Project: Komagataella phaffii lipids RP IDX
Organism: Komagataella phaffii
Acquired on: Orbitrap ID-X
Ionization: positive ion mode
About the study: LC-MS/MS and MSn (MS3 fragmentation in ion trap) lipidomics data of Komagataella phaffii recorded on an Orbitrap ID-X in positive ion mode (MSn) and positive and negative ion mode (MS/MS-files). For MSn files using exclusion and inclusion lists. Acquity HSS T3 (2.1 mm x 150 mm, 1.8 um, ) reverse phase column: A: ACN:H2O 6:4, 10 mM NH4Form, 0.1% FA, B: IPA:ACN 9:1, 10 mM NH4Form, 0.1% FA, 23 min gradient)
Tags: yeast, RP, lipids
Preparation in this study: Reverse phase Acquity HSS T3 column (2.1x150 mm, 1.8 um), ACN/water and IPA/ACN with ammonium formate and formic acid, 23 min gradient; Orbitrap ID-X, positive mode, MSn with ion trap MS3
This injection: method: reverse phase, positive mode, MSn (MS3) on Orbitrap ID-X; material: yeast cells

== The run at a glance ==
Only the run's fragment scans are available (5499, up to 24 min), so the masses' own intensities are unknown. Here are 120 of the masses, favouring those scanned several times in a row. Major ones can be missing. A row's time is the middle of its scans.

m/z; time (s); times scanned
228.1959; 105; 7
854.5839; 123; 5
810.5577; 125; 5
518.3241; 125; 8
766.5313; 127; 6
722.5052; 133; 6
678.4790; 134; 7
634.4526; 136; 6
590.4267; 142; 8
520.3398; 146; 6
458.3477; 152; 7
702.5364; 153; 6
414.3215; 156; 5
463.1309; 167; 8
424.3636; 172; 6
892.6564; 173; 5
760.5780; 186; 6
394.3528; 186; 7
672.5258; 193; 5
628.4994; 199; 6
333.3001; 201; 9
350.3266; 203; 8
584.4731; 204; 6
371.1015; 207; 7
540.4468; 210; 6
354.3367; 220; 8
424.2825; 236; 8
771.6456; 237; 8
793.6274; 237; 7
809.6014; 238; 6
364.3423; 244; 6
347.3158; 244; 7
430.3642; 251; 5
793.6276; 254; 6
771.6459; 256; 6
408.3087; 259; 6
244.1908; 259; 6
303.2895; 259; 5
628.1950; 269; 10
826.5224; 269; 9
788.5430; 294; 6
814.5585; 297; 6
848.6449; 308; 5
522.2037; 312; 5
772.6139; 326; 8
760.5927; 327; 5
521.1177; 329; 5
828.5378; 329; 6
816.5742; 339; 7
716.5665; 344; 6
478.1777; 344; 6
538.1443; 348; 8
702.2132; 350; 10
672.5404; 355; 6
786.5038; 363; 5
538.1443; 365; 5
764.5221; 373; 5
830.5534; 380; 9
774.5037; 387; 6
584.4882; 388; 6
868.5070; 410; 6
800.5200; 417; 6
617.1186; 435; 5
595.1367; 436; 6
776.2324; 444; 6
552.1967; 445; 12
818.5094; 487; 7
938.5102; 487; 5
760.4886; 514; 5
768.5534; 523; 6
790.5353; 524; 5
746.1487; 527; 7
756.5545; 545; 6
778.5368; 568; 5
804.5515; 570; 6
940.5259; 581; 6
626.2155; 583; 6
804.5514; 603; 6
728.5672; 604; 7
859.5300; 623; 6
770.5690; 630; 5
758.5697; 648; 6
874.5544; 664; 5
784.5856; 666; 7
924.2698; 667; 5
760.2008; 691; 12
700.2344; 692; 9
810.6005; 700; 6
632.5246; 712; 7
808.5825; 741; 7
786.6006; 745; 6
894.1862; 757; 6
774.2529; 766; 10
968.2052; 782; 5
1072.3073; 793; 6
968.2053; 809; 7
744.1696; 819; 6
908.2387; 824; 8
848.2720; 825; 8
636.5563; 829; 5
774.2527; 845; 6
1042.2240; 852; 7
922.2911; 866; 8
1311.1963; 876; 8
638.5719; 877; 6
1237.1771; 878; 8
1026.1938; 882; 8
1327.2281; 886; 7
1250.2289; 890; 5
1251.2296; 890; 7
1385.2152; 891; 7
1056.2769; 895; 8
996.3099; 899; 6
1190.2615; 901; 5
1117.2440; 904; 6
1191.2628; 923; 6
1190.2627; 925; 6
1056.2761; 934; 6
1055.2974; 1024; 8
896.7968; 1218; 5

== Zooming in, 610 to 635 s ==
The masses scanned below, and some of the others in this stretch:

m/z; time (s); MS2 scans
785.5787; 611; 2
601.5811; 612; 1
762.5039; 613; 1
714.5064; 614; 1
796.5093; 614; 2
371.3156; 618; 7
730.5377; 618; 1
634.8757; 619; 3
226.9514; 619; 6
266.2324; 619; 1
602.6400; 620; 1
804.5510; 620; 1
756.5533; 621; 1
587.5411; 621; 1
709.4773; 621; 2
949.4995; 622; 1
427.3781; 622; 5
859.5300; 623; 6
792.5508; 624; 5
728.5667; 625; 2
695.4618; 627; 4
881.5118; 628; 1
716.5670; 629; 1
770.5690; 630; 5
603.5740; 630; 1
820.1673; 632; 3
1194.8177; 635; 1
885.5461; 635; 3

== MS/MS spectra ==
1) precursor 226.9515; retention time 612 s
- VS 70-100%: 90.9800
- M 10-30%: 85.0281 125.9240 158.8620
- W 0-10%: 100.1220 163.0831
Likely salt cluster ion.

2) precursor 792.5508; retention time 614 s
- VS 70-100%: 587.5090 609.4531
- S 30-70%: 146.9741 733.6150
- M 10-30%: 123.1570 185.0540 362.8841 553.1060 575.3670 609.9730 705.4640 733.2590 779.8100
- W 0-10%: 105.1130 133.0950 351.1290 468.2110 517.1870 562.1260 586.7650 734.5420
Tentative composition C43H80NNaO8P+. This ion alone may not settle the call.

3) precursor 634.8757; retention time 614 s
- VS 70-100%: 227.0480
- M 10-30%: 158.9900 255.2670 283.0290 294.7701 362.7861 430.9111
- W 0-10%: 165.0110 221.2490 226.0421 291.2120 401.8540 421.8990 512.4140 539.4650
Likely salt cluster ion. This scan alone may not settle the call.

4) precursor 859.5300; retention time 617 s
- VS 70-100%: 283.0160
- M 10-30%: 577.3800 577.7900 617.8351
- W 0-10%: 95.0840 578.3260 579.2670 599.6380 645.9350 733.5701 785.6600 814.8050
Tentative composition C43H81NaO13P+.

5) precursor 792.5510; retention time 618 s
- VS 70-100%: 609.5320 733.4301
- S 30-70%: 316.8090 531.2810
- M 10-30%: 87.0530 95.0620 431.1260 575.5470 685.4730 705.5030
Tentative composition C43H80NNaO8P+. This ion alone may not settle the call.

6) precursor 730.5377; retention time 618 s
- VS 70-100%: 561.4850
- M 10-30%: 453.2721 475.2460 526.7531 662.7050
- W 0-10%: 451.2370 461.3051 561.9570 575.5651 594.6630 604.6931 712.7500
Tentative composition C40H77NO8P+.

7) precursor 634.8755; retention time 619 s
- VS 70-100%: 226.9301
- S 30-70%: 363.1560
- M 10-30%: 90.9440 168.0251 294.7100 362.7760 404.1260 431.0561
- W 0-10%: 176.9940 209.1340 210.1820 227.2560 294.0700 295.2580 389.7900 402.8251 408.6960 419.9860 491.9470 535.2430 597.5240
Likely salt cluster ion. This scan alone may not settle the call.

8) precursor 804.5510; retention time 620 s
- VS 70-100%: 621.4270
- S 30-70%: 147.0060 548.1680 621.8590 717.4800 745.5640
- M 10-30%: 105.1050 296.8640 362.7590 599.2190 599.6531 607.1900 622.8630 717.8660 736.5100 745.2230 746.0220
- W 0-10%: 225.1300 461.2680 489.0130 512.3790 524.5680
Tentative composition C44H80NNaO8P+. This scan alone may not settle the call.

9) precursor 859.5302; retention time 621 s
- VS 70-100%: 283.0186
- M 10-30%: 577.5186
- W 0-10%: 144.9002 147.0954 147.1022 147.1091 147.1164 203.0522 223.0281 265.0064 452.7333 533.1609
Tentative composition C43H81NaO13P+. Class: Glycerophospholipids.
Peak assignments: 147.1022 C7H15O3+; 147.1164 C11H15+; 203.0522 C6H12NaO6+; 283.0186 C6H13NaO9P+; 577.5186 C37H69O4+

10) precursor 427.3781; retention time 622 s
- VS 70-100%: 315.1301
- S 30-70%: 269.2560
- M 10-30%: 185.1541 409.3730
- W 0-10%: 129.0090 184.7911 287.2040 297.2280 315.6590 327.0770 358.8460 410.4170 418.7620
Tentative composition C26H51O4+. Some main peaks are unassigned, so the spectrum may be mixed.

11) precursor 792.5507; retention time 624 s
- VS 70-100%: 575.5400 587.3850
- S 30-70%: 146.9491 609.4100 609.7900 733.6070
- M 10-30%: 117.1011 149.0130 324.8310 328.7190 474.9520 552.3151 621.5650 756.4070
Tentative composition C43H80NNaO8P+. This ion alone may not settle the call.

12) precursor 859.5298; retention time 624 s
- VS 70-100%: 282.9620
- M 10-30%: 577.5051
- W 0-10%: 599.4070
Tentative composition C43H81NaO13P+. This scan alone may not settle the call.

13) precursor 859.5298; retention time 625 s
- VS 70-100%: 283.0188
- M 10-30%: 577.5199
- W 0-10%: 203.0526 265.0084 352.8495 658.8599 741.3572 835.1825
C43H81NaO13P+; most likely C43H81O13P as [M+Na]+. No structure assigned. Class: Glycerophospholipids.
Peak assignments: 203.0526 C6H12NaO6+; 265.0084 C6H11NaO8P+; 283.0188 C6H13NaO9P+

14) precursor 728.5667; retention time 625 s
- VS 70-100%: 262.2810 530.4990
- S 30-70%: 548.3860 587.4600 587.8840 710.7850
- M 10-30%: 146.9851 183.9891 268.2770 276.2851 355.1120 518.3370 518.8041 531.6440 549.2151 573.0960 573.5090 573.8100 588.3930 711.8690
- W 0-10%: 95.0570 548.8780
Tentative composition C41H78NO9+. Some main peaks are unassigned, so the spectrum may be mixed.

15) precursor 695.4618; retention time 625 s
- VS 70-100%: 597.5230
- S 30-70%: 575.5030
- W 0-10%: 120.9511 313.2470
Tentative composition C37H69NaO8P+.

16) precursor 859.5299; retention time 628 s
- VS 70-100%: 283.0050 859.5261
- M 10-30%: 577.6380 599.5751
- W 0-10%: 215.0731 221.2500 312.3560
C43H81NaO13P+; most likely C43H81O13P as [M+Na]+. No structure assigned. Class: Glycerophospholipids. This scan alone may not settle the call.
Peak assignments: 599.5751 C41H75O2+; 859.5261 C43H81NaO13P+ (precursor)

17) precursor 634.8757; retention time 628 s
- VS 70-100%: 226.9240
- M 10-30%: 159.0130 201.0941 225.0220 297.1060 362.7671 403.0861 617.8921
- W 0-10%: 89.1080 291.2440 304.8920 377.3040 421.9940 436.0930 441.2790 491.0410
Likely salt cluster ion. This scan alone may not settle the call.

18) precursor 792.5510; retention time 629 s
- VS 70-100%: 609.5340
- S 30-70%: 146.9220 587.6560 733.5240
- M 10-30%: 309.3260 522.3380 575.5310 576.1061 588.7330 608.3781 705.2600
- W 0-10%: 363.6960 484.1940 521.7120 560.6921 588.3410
Tentative composition C43H80NNaO8P+. This ion alone may not settle the call.

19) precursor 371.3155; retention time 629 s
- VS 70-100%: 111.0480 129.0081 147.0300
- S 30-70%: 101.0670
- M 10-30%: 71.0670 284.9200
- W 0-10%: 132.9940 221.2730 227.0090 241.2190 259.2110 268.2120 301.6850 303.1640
Ion formula C22H43O4+; adduct and structure open. This scan alone may not settle the call. Some main peaks are unassigned, so the spectrum may be mixed.

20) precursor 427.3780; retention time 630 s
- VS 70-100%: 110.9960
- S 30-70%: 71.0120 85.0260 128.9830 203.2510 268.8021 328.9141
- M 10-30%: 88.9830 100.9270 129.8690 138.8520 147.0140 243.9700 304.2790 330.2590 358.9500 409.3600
Tentative composition C26H51O4+. This scan alone may not settle the call. Some main peaks are unassigned, so the spectrum may be mixed.

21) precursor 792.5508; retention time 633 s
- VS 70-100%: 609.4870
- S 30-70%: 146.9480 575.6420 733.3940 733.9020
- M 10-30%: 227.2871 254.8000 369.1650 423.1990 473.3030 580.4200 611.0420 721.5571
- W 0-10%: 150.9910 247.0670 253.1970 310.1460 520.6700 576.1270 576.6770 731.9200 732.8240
Tentative composition C43H80NNaO8P+. This ion alone may not settle the call.

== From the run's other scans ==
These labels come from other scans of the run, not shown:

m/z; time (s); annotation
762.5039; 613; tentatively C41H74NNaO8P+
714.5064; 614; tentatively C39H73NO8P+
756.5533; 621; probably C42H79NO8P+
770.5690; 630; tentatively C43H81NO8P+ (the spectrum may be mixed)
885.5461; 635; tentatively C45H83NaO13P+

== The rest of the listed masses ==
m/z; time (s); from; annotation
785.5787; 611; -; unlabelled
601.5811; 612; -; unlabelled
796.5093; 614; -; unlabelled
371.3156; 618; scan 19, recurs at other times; probably C22H43O4+ (the spectrum may be mixed) (perhaps background, or a peak's tail)
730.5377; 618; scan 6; tentatively C40H77NO8P+
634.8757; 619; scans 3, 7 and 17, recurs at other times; probably a salt cluster ion (perhaps background, or a peak's tail)
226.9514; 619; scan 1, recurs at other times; probably a salt cluster ion (perhaps background, or a peak's tail)
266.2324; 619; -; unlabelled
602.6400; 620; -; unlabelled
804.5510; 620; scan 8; tentatively C44H80NNaO8P+
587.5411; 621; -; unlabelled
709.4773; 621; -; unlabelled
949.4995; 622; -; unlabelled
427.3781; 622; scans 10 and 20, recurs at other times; tentatively C26H51O4+ (the spectrum may be mixed) (perhaps background, or a peak's tail)
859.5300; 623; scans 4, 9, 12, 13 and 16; probably C43H81O13P [M+Na]+
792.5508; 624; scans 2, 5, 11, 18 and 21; tentatively C43H80NNaO8P+
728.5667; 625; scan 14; tentatively C41H78NO9+ (the spectrum may be mixed)
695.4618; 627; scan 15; tentatively C37H69NaO8P+
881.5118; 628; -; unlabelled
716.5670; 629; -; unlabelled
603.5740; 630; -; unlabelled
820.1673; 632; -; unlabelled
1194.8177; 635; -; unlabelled